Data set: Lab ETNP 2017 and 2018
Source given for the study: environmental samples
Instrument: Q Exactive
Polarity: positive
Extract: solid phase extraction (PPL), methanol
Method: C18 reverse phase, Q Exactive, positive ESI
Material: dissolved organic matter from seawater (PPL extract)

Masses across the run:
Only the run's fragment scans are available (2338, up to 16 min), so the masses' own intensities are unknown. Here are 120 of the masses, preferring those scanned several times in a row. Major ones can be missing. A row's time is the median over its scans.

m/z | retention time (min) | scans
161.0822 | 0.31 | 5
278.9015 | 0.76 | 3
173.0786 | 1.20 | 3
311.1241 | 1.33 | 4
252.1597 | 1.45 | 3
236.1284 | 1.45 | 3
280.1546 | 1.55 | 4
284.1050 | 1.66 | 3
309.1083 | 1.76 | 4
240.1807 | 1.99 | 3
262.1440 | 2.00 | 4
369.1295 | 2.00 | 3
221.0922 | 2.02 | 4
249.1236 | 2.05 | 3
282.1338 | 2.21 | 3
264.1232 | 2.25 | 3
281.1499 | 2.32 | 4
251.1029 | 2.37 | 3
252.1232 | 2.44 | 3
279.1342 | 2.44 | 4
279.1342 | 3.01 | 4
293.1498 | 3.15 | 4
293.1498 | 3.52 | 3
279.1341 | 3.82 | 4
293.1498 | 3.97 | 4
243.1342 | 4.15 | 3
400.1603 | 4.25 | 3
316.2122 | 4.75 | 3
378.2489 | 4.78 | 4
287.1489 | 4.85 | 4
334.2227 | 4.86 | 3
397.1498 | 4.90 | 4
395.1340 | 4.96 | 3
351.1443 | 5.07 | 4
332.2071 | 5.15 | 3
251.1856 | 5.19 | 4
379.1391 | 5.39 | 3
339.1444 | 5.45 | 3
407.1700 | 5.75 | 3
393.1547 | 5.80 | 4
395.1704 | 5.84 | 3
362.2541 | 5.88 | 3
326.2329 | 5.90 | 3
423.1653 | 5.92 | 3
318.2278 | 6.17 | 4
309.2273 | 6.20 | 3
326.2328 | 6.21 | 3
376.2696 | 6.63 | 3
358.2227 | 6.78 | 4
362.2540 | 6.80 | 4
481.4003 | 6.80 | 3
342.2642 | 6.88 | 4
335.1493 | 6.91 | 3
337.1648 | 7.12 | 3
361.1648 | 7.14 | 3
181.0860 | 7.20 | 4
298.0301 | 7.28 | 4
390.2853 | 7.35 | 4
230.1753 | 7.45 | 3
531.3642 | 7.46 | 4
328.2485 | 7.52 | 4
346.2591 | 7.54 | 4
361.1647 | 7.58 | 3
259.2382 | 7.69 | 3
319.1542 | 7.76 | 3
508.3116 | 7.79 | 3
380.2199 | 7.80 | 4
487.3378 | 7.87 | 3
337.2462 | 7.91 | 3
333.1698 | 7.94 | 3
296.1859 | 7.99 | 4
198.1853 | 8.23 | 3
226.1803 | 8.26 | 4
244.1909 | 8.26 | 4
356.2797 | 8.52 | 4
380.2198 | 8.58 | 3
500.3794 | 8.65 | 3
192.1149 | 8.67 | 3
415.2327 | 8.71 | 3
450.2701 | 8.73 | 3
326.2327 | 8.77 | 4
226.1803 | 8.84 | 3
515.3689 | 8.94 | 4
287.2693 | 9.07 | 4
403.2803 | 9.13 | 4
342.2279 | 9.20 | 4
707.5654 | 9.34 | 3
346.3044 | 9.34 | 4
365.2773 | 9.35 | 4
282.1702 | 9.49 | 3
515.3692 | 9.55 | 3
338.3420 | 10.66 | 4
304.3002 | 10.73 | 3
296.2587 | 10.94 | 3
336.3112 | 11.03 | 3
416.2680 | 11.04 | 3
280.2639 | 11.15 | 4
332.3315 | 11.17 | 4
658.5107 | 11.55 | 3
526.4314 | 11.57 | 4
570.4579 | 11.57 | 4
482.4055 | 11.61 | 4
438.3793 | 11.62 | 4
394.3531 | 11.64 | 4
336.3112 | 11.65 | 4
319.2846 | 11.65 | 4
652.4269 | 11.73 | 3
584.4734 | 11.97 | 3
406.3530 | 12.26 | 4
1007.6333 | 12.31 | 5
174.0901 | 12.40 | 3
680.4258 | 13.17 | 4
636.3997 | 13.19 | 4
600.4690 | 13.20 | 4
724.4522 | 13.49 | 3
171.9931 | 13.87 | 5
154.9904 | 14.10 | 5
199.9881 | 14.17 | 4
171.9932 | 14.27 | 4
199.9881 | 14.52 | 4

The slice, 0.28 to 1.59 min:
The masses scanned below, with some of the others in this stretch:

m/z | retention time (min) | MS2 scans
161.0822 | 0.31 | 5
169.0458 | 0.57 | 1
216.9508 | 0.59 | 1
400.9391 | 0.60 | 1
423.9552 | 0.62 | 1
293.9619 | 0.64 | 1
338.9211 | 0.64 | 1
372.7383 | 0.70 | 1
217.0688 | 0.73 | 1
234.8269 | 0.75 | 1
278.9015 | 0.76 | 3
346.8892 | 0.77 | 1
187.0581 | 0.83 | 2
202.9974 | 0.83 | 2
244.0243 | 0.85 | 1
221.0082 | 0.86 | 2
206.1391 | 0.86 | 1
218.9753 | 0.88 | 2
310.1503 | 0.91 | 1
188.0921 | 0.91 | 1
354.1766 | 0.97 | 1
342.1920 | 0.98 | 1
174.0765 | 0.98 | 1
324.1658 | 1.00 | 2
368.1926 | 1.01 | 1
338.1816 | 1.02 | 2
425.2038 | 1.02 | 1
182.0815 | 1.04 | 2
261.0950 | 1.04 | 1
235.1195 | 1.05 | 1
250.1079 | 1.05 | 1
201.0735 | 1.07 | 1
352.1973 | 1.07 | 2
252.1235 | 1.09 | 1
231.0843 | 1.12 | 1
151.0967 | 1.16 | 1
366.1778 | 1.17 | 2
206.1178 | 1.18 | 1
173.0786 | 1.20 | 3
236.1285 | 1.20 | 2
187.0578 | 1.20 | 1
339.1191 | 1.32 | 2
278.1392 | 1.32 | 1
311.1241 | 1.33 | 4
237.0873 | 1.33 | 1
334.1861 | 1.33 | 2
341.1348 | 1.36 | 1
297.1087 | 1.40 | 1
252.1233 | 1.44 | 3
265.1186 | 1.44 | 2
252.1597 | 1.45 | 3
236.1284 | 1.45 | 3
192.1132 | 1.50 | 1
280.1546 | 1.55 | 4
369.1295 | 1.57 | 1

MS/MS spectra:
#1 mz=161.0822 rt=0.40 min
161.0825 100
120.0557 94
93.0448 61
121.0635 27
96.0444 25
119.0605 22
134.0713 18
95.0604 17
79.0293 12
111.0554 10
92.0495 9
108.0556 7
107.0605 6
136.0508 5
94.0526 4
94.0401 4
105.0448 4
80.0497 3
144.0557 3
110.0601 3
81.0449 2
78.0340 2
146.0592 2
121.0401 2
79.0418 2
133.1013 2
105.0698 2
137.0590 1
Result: Composition C8H9N4+; not identified further. Estimated probability 1.00.
Annotated peaks: 161.0825 C8H9N4+ (precursor) | 134.0713 C7H8N3+ loss of HCN | 121.0635 C6H7N3+• | 120.0557 C6H6N3+ loss of C2H3N | 119.0605 C7H7N2+ loss of CH2N2 | 108.0556 C5H6N3+ loss of C3H3N | 107.0605 C6H7N2+ loss of C2H2N2 | 95.0604 C5H7N2+ loss of C3H2N2 | 93.0448 C5H5N2+ loss of C3H4N2 | 92.0495 C6H6N+ loss of C2H3N3 | 79.0293 C4H3N2+ loss of C4H6N2

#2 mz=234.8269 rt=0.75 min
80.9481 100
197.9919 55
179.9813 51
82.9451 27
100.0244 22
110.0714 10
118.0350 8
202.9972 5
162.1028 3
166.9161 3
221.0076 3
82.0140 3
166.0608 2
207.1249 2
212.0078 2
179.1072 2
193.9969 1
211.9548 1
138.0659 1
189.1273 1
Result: Likely inorganic or metal-containing ion. A better scan would help confirm this. Estimated probability 0.78.

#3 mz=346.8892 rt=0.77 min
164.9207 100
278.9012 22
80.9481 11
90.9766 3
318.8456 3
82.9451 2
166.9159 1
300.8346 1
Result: Likely inorganic or metal-containing ion. Estimated probability 0.80.

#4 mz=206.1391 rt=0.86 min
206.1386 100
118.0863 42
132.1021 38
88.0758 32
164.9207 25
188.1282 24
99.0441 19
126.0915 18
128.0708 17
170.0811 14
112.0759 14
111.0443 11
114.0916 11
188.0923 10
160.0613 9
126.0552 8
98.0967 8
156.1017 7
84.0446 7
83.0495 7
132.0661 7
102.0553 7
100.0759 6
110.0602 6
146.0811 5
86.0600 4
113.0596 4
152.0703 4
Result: Composition C9H20NO4+; not identified further. Estimated probability 1.00.
Annotated peaks: 206.1386 C9H20NO4+ (precursor) | 188.1282 C9H18NO3+ loss of H2O | 156.1017 C8H14NO2+ | 146.0811 C6H12NO3+ loss of C3H8O | 132.1021 C6H14NO2+ loss of C3H6O2 | 132.0661 C5H10NO3+ loss of C4H10O | 128.0708 C6H10NO2+ | 126.0915 C7H12NO+ | 126.0552 C6H8NO2+ | 118.0863 C5H12NO2+ loss of C4H8O2 | 114.0916 C6H12NO+ loss of C3H8O3 | 113.0596 C6H9O2+ | 112.0759 C6H10NO+ | 111.0443 C6H7O2+ | 110.0602 C6H8NO+ | 102.0553 C4H8NO2+ loss of C5H12O2 | 100.0759 C5H10NO+ loss of C4H10O3 | 99.0441 C5H7O2+ | 98.0967 C6H12N+ loss of C3H8O4 | 88.0758 C4H10NO+ loss of C5H10O3 | 86.0600 C4H8NO+ loss of C5H12O3 | 84.0446 C4H6NO+ | 83.0495 C5H7O+

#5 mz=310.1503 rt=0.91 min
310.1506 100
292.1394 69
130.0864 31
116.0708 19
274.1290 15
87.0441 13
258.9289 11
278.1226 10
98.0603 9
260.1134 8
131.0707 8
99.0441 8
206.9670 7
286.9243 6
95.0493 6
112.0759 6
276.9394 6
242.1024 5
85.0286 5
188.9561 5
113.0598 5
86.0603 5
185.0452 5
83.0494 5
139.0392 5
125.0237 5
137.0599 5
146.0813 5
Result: Likely formula C12H23NO8 ([M+H]+, ion C12H24NO8+). Estimated probability 0.97.
Annotated peaks: 310.1506 C12H24NO8+ (precursor) | 292.1394 C12H22NO7+ loss of H2O | 274.1290 C12H20NO6+ loss of 2 H2O | 260.1134 C11H18NO6+ | 242.1024 C11H16NO5+ | 146.0813 C6H12NO3+ loss of C6H12O5 | 139.0392 C7H7O3+ | 137.0599 C8H9O2+ | 131.0707 C6H11O3+ loss of C6H13NO5 | 130.0864 C6H12NO2+ loss of C6H12O6 | 125.0237 C6H5O3+ | 116.0708 C5H10NO2+ loss of C7H14O6 | 113.0598 C6H9O2+ loss of C6H15NO6 | 112.0759 C6H10NO+ loss of C6H14O7 | 99.0441 C5H7O2+ | 98.0603 C5H8NO+ | 95.0493 C6H7O+ | 87.0441 C4H7O2+ | 86.0603 C4H8NO+ | 85.0286 C4H5O2+ | 83.0494 C5H7O+

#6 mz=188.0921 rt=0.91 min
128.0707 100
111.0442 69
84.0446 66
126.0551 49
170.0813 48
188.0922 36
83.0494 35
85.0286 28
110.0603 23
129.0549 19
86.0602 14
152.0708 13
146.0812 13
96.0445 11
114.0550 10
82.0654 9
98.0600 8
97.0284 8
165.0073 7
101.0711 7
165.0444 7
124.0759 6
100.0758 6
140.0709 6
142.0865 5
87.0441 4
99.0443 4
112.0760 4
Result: Composition C8H14NO4+; not identified further. Estimated probability 1.00. Likely class: Organooxygen compounds.
Annotated peaks: 188.0922 C8H14NO4+ (precursor) | 170.0813 C8H12NO3+ loss of H2O | 152.0708 C8H10NO2+ loss of 2 H2O | 146.0812 C6H12NO3+ loss of C2H2O | 142.0865 C7H12NO2+ loss of CH2O2 | 140.0709 C7H10NO2+ loss of CH4O2 | 129.0549 C6H9O3+ loss of C2H5NO | 128.0707 C6H10NO2+ loss of C2H4O2 | 126.0551 C6H8NO2+ loss of C2H6O2 | 124.0759 C7H10NO+ loss of CH2O2 + H2O | 114.0550 C5H8NO2+ loss of C3H6O2 | 111.0442 C6H7O2+ loss of C2H7NO2 | 110.0603 C6H8NO+ loss of C2H6O3 | 100.0758 C5H10NO+ loss of C3H4O3 | 98.0600 C5H8NO+ loss of C3H6O3 | 97.0284 C5H5O2+ loss of C3H9NO2 | 96.0445 C5H6NO+ loss of C3H8O3 | 86.0602 C4H8NO+ loss of C4H6O3 | 85.0286 C4H5O2+ loss of C4H9NO2 | 84.0446 C4H6NO+ loss of C4H8O3 | 83.0494 C5H7O+ loss of C3H7NO3 | 82.0654 C5H8N+ loss of C3H6O4

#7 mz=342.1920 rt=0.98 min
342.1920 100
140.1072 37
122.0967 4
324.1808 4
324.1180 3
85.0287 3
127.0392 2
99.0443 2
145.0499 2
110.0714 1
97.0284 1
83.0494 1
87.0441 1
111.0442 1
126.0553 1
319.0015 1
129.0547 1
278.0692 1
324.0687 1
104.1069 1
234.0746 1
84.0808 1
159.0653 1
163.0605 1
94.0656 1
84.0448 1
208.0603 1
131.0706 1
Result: Neutral losses: H2O to 324.1808. Tentative formulas, best first: C17H28NO6+, score 0.87. Under C17H28NO6+: assigned product ions: 324.1808 C17H26NO5+, 145.0499 C6H9O4+, 140.1072 C8H14NO+, 127.0392 C6H7O3+, 122.0967 C8H12N+, 99.0443 C5H7O2+, 85.0287 C4H5O2+.

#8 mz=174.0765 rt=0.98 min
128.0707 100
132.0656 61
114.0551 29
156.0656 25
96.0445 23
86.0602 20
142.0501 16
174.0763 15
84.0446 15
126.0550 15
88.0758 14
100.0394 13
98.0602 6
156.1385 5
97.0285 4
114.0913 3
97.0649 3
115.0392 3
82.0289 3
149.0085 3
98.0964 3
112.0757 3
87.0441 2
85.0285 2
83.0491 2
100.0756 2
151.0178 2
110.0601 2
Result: Likely formula C7H11NO4 ([M+H]+, ion C7H12NO4+). Estimated probability 0.98.
Annotated peaks: 174.0763 C7H12NO4+ (precursor) | 156.0656 C7H10NO3+ loss of H2O | 142.0501 C6H8NO3+ loss of CH4O | 132.0656 C5H10NO3+ loss of C2H2O | 128.0707 C6H10NO2+ loss of CH2O2 | 126.0550 C6H8NO2+ loss of CH4O2 | 114.0551 C5H8NO2+ loss of C2H4O2 | 100.0394 C4H6NO2+ loss of C3H6O2 | 98.0602 C5H8NO+ loss of C2H4O3 | 96.0445 C5H6NO+ loss of C2H6O3 | 88.0758 C4H10NO+ loss of C3H2O3 | 86.0602 C4H8NO+ loss of C3H4O3 | 84.0446 C4H6NO+ loss of C3H6O3

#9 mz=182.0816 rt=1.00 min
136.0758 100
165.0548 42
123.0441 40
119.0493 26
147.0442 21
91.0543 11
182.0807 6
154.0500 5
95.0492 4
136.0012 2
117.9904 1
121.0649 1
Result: [M+H]+, C9H11NO3, NC(Cc1ccc(O)cc1)C(=O)O, Tyrosine [level 2] A positional isomer or stereoisomer could give the same spectrum. Compound class: Carboxylic acids and derivatives.
Annotated peaks: 182.0807 C9H12NO3+ (precursor) | 165.0548 C9H9O3+ loss of NH3 | 147.0442 C9H7O2+ loss of H2O + NH3 | 136.0758 C8H10NO+ loss of CH2O2 | 123.0441 C7H7O2+ loss of C2H5NO | 121.0649 C8H9O+ loss of CH3NO2 | 119.0493 C8H7O+ loss of CH5NO2 | 95.0492 C6H7O+ loss of C3H5NO2 | 91.0543 C7H7+ loss of C2H5NO3

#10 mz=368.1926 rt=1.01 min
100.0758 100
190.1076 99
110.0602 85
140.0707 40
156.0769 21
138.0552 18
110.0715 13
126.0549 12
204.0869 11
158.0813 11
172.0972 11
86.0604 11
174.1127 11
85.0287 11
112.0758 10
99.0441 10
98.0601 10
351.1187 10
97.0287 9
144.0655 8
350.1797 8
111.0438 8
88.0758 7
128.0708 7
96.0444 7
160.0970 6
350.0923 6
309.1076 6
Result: Tentative formulas, best first: C15H30NO9+, score 0.65. Under C15H30NO9+: peaks explained: 204.0869 C8H14NO5+, 190.1076 C8H16NO4+, 174.1127 C8H16NO3+, 172.0972 C8H14NO3+, 160.0970 C7H14NO3+, 158.0813 C7H12NO3+, 144.0655 C6H10NO3+, 140.0707 C7H10NO2+, 138.0552 C7H8NO2+, 128.0708 C6H10NO2+, 126.0549 C6H8NO2+, 112.0758 C6H10NO+, 111.0438 C6H7O2+, 110.0602 C6H8NO+, 100.0758 C5H10NO+, 99.0441 C5H7O2+, 98.0601 C5H8NO+, 97.0287 C5H5O2+, 96.0444 C5H6NO+, 88.0758 C4H10NO+, 86.0604 C4H8NO+, 85.0287 C4H5O2+.

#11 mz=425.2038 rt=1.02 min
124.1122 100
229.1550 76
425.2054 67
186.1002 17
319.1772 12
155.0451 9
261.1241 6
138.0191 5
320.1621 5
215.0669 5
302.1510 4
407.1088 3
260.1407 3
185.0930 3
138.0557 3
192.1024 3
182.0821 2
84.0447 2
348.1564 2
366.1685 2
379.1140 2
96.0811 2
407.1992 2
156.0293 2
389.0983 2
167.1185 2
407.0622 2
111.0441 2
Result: Fragments with one fitting formula: 155.0451 C6H7N2O3+, 124.1122 C8H14N+. Tentative formulas, best first: C19H29N4O7+, score 0.09.

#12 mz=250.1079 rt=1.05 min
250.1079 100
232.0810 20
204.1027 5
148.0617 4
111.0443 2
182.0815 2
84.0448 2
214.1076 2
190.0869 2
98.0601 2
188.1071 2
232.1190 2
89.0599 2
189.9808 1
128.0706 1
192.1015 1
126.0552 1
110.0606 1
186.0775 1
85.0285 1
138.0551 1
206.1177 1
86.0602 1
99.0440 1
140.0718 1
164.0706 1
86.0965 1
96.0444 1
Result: Composition C13H16NO4+; not identified further. A better scan would help confirm this.

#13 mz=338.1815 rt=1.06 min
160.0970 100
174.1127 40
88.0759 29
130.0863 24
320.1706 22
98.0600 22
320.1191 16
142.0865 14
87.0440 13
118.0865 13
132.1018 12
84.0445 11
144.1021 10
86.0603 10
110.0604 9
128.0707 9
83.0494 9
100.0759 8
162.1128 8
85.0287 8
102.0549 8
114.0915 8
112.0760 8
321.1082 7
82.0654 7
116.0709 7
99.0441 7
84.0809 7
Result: Composition C14H28NO8+; not identified further. Estimated probability 0.99.
Annotated peaks: 320.1706 C14H26NO7+ loss of H2O | 174.1127 C8H16NO3+ loss of C6H12O5 | 162.1128 C7H16NO3+ loss of C7H12O5 | 160.0970 C7H14NO3+ loss of C7H14O5 | 144.1021 C7H14NO2+ loss of C7H14O6 | 142.0865 C7H12NO2+ loss of C7H16O6 | 132.1018 C6H14NO2+ | 130.0863 C6H12NO2+ | 128.0707 C6H10NO2+ | 118.0865 C5H12NO2+ | 116.0709 C5H10NO2+ | 114.0915 C6H12NO+ | 112.0760 C6H10NO+ | 110.0604 C6H8NO+ | 102.0549 C4H8NO2+ | 100.0759 C5H10NO+ | 99.0441 C5H7O2+ | 98.0600 C5H8NO+ | 88.0759 C4H10NO+ | 87.0440 C4H7O2+ | 86.0603 C4H8NO+ | 85.0287 C4H5O2+ | 84.0809 C5H10N+ | 84.0445 C4H6NO+ | 83.0494 C5H7O+ | 82.0654 C5H8N+

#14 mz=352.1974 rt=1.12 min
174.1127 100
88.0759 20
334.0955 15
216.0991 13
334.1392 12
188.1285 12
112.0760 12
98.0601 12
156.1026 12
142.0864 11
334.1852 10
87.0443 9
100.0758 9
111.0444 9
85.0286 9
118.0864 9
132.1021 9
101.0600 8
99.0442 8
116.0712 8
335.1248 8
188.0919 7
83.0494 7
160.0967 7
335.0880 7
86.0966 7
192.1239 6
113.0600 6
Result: Likely formula C15H29NO8 ([M+H]+, ion C15H30NO8+). Estimated probability 0.96. Likely class: Organooxygen compounds.
Annotated peaks: 192.1239 C8H18NO4+ loss of C7H12O4 | 188.1285 C9H18NO3+ loss of C6H12O5 | 188.0919 C8H14NO4+ loss of C7H16O4 | 174.1127 C8H16NO3+ loss of C7H14O5 | 160.0967 C7H14NO3+ loss of C8H16O5 | 156.1026 C8H14NO2+ loss of C7H16O6 | 142.0864 C7H12NO2+ | 132.1021 C6H14NO2+ | 118.0864 C5H12NO2+ | 116.0712 C5H10NO2+ | 113.0600 C6H9O2+ | 112.0760 C6H10NO+ | 111.0444 C6H7O2+ | 101.0600 C5H9O2+ | 100.0758 C5H10NO+ | 99.0442 C5H7O2+ | 98.0601 C5H8NO+ | 88.0759 C4H10NO+ | 87.0443 C4H7O2+ | 86.0966 C5H12N+ | 85.0286 C4H5O2+ | 83.0494 C5H7O+

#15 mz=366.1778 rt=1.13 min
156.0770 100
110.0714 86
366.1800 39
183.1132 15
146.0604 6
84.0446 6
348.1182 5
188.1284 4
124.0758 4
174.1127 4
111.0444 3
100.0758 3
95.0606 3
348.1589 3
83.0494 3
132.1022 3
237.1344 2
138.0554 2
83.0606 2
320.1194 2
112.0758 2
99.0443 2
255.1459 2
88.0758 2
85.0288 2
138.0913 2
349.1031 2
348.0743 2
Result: Ion formula probably C16H24N5O5+. Estimated probability 0.85.
Annotated peaks: 366.1800 C16H24N5O5+ (precursor) | 188.1284 C9H18NO3+ loss of C7H6N4O2 | 183.1132 C9H15N2O2+ loss of C7H9N3O3 | 156.0770 C6H10N3O2+ | 146.0604 C9H8NO+ | 110.0714 C5H8N3+ | 84.0446 C4H6NO+

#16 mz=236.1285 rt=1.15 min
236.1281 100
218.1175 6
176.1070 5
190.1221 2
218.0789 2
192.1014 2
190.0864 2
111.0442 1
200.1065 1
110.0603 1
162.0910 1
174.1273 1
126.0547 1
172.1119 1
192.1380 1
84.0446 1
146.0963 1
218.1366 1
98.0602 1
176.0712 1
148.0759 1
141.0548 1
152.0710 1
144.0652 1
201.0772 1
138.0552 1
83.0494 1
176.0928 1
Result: Composition C13H18NO3+; not identified further. Estimated probability 1.00.
Candidates for C13H17NO3 [M+H]+, with the chance of each: Virosine B, O=C1C=C2CC3C(O)CC2(O1)C1CCCCN31: 16% | O=C1C=C2CC(O)C3CC2(O1)C1CCCCN31: 4% | O=C1C=C2C(O)CC3CC2(O1)C1CCCCN31: 3% | something else: 77%
Annotated peaks: 236.1281 C13H18NO3+ (precursor) | 218.1175 C13H16NO2+ loss of H2O | 200.1065 C13H14NO+ loss of 2 H2O | 192.1380 C12H18NO+ loss of CO2 | 192.1014 C11H14NO2+ loss of C2H4O | 190.1221 C12H16NO+ loss of CH2O2 | 190.0864 C11H12NO2+ loss of C2H6O | 176.1070 C11H14NO+ loss of C2H4O2 | 176.0712 C10H10NO2+ loss of C3H8O | 174.1273 C12H16N+ loss of CH2O3 | 172.1119 C12H14N+ loss of CH2O2 + H2O | 162.0910 C10H12NO+ loss of C3H6O2 | 152.0710 C8H10NO2+ loss of C5H8O | 148.0759 C9H10NO+ loss of C4H8O2 | 146.0963 C10H12N+ loss of C3H6O3 | 144.0652 C6H10NO3+ loss of C7H8 | 141.0548 C7H9O3+ loss of C6H9N | 138.0552 C7H8NO2+ loss of C6H10O | 126.0547 C6H8NO2+ loss of C7H10O | 111.0442 C6H7O2+ loss of C7H11NO | 110.0603 C6H8NO+ loss of C7H10O2 | 98.0602 C5H8NO+ loss of C8H10O2 | 84.0446 C4H6NO+ loss of C9H12O2 | 83.0494 C5H7O+ loss of C8H11NO2

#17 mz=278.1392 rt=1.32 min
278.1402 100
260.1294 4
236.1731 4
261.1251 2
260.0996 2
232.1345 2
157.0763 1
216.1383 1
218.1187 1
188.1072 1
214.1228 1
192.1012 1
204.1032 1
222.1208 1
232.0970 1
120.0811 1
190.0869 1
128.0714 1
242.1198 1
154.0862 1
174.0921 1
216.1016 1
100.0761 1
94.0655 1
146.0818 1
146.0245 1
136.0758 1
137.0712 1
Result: Composition C15H20NO4+; not identified further. Estimated probability 0.95.
Annotated peaks: 278.1402 C15H20NO4+ (precursor) | 260.1294 C15H18NO3+ loss of H2O | 232.0970 C13H14NO3+ loss of C2H6O | 218.1187 C13H16NO2+ loss of C2H4O2 | 216.1383 C14H18NO+ loss of CH2O3 | 216.1016 C13H14NO2+ loss of C2H6O2 | 214.1228 C14H16NO+ loss of CH2O2 + H2O | 192.1012 C11H14NO2+ loss of C4H6O2 | 190.0869 C11H12NO2+ loss of C4H8O2 | 188.1072 C12H14NO+ loss of C3H6O3 | 174.0921 C11H12NO+ loss of C4H8O3 | 154.0862 C8H12NO2+ loss of C7H8O2 | 146.0818 C6H12NO3+ loss of C9H8O | 136.0758 C8H10NO+ loss of C7H10O3 | 128.0714 C6H10NO2+ loss of C9H10O2 | 120.0811 C8H10N+ loss of C7H10O4 | 100.0761 C5H10NO+ loss of C10H10O3 | 94.0655 C6H8N+ loss of C9H12O4

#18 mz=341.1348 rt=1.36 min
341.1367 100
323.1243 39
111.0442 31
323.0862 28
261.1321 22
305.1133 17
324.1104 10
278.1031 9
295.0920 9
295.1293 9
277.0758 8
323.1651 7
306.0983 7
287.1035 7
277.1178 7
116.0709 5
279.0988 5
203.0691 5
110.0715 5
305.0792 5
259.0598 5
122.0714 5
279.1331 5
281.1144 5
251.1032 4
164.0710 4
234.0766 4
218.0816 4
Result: Composition C15H21N2O7+; not identified further. Another ion of the same compound would help confirm this. Estimated probability 0.97.
Annotated peaks: 341.1367 C15H21N2O7+ (precursor) | 323.1243 C15H19N2O6+ loss of H2O | 306.0983 C15H16NO6+ loss of H2O + NH3 | 305.1133 C15H17N2O5+ loss of 2 H2O | 295.1293 C14H19N2O5+ loss of CH2O2 | 295.0920 C13H15N2O6+ loss of C2H6O | 287.1035 C15H15N2O4+ loss of 3 H2O | 281.1144 C13H17N2O5+ loss of C2H4O2 | 279.0988 C13H15N2O5+ loss of C2H6O2 | 278.1031 C14H16NO5+ loss of CH5NO2 | 277.1178 C14H17N2O4+ loss of CH2O2 + H2O | 259.0598 C14H11O5+ | 251.1032 C12H15N2O4+ loss of C3H6O3 | 234.0766 C12H12NO4+ loss of C3H9NO3 | 218.0816 C12H12NO3+ loss of C3H9NO4 | 164.0710 C9H10NO2+ loss of C6H11NO5 | 116.0709 C5H10NO2+ | 111.0442 C6H7O2+

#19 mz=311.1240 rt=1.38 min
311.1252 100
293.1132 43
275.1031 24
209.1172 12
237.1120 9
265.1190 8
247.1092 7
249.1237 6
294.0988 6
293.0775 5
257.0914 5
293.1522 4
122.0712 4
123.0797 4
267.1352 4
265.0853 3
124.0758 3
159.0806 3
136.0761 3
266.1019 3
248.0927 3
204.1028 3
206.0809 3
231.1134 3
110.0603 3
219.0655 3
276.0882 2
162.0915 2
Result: Likely formula C14H18N2O6 ([M+H]+, ion C14H19N2O6+). Estimated probability 0.84.
Annotated peaks: 311.1252 C14H19N2O6+ (precursor) | 293.1132 C14H17N2O5+ loss of H2O | 275.1031 C14H15N2O4+ loss of 2 H2O | 267.1352 C13H19N2O4+ loss of CO2 | 266.1019 C13H16NO5+ loss of CH3NO | 265.1190 C13H17N2O4+ loss of CH2O2 | 257.0914 C14H13N2O3+ loss of 3 H2O | 249.1237 C13H17N2O3+ loss of CH2O3 | 248.0927 C13H14NO4+ loss of CH5NO2 | 237.1120 C13H17O4+ loss of CH2N2O2 | 231.1134 C13H15N2O2+ loss of CH4O4 | 219.0655 C12H11O4+ loss of C2H8N2O2 | 209.1172 C12H17O3+ loss of C2H2N2O3 | 206.0809 C11H12NO3+ loss of C3H7NO3 | 204.1028 C12H14NO2+ loss of C2H5NO4 | 162.0915 C10H12NO+ loss of C4H7NO5 | 159.0806 C11H11O+ loss of C3H8N2O5 | 136.0761 C8H10NO+ loss of C6H9NO5 | 124.0758 C7H10NO+ loss of C7H9NO5 | 123.0797 C8H11O+ loss of C6H8N2O5 | 110.0603 C6H8NO+

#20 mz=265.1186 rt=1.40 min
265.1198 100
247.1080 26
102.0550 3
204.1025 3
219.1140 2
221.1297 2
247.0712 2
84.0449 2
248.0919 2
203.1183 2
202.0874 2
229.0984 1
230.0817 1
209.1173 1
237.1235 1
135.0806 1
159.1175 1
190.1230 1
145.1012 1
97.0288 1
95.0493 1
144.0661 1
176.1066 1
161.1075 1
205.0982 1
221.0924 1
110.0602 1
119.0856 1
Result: Composition C13H17N2O4+; not identified further. Estimated probability 0.94.
Annotated peaks: 265.1198 C13H17N2O4+ (precursor) | 248.0919 C13H14NO4+ loss of NH3 | 247.1080 C13H15N2O3+ loss of H2O | 237.1235 C12H17N2O3+ loss of CO | 230.0817 C13H12NO3+ loss of H2O + NH3 | 219.1140 C12H15N2O2+ loss of CH2O2 | 209.1173 C12H17O3+ loss of CN2O | 204.1025 C12H14NO2+ loss of CH3NO2 | 203.1183 C12H15N2O+ loss of CH2O3 | 202.0874 C12H12NO2+ loss of CH5NO2 | 190.1230 C12H16NO+ loss of CHNO3 | 159.1175 C12H15+ loss of CH2N2O4 | 145.1012 C11H13+ loss of C2H4N2O4 | 135.0806 C9H11O+ loss of C4H6N2O3 | 102.0550 C4H8NO2+ loss of C9H9NO2 | 97.0288 C5H5O2+ loss of C8H12N2O2 | 84.0449 C4H6NO+ loss of C9H11NO3

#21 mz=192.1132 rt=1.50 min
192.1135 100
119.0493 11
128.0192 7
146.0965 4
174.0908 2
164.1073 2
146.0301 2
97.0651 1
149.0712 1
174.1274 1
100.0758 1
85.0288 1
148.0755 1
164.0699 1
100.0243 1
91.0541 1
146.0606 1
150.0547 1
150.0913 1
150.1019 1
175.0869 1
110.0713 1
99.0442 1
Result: Likely formula C10H13N3O ([M+H]+, ion C10H14N3O+).

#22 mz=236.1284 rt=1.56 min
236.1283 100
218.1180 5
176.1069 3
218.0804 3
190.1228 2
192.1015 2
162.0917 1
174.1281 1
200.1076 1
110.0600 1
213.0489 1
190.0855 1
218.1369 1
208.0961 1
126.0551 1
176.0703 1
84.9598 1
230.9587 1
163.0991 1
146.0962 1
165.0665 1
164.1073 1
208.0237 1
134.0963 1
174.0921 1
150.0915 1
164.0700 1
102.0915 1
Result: Composition C13H18NO3+; not identified further. Estimated probability 1.00.
Candidates for C13H17NO3 [M+H]+, with the chance of each: Virosine B, O=C1C=C2CC3C(O)CC2(O1)C1CCCCN31: 16% | O=C1C=C2CC(O)C3CC2(O1)C1CCCCN31: 4% | O=C1C=C2C(O)CC3CC2(O1)C1CCCCN31: 3% | something else: 77%
Annotated peaks: 236.1283 C13H18NO3+ (precursor) | 218.1180 C13H16NO2+ loss of H2O | 208.0961 C11H14NO3+ loss of C2H4 | 200.1076 C13H14NO+ loss of 2 H2O | 192.1015 C11H14NO2+ loss of C2H4O | 190.1228 C12H16NO+ loss of CH2O2 | 176.1069 C11H14NO+ loss of C2H4O2 | 176.0703 C10H10NO2+ loss of C3H8O | 174.1281 C12H16N+ loss of CH2O3 | 174.0921 C11H12NO+ loss of C2H6O2 | 164.1073 C10H14NO+ loss of C3H4O2 | 164.0700 C9H10NO2+ loss of C4H8O | 163.0991 C10H13NO+• | 162.0917 C10H12NO+ loss of C3H6O2 | 150.0915 C9H12NO+ loss of C4H6O2 | 146.0962 C10H12N+ loss of C3H6O3 | 134.0963 C9H12N+ loss of C4H6O3 | 126.0551 C6H8NO2+ loss of C7H10O | 110.0600 C6H8NO+ loss of C7H10O2 | 102.0915 C5H12NO+ loss of C8H6O2

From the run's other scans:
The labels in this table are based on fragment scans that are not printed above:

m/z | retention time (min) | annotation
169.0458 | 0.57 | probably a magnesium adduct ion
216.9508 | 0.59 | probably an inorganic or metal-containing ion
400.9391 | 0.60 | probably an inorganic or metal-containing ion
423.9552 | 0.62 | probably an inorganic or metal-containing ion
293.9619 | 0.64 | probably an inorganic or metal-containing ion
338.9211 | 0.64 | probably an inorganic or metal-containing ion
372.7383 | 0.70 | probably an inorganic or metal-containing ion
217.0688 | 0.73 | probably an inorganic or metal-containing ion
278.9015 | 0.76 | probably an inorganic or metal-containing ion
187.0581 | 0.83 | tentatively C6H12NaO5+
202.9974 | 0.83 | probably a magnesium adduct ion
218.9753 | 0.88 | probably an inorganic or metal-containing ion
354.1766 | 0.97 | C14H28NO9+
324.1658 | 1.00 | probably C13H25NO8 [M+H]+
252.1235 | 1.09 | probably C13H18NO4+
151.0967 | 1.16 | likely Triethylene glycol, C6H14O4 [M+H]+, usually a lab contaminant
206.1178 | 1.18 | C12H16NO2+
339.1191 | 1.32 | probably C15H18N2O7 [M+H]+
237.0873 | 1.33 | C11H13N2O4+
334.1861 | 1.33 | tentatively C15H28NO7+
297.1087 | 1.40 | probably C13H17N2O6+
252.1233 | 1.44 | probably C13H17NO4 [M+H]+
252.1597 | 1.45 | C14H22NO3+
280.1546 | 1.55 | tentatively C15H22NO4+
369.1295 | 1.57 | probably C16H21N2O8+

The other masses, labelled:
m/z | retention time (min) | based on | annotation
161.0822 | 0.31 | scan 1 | C8H9N4+
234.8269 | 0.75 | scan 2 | probably an inorganic or metal-containing ion
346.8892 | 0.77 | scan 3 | probably an inorganic or metal-containing ion
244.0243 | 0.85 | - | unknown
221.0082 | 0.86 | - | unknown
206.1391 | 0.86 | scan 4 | C9H20NO4+
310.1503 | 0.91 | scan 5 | probably C12H23NO8 [M+H]+
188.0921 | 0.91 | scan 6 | C8H14NO4+
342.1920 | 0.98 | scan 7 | unknown
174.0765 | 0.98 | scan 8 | probably C7H11NO4 [M+H]+
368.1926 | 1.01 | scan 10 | unknown
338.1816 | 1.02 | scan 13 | C14H28NO8+
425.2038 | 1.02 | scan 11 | unknown
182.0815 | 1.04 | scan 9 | putatively Tyrosine, C9H11NO3 [M+H]+
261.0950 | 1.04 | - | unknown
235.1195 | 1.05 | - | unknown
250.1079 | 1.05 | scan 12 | probably C13H16NO4+
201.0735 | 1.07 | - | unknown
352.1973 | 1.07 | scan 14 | probably C15H29NO8 [M+H]+
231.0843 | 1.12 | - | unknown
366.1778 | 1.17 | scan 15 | tentatively C16H24N5O5+
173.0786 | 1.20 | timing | probably [M+Na]+ of the molecule that gives 151.0967 (likely Triethylene glycol), usually a lab contaminant
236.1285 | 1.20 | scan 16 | C13H18NO3+
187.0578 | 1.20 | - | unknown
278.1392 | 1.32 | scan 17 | C15H20NO4+
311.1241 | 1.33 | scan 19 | probably C14H18N2O6 [M+H]+
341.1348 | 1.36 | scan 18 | probably C15H21N2O7+
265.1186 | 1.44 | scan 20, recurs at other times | C13H17N2O4+ (perhaps background, or a peak's tail)
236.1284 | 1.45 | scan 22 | C13H18NO3+
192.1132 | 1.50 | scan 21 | probably C10H13N3O [M+H]+

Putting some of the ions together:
- At 1.16 min, 2 masses probably come from one molecule, likely Triethylene glycol (C6H14O4), usually a lab contaminant: 151.0967 [M+H]+ and 173.0786 [M+Na]+.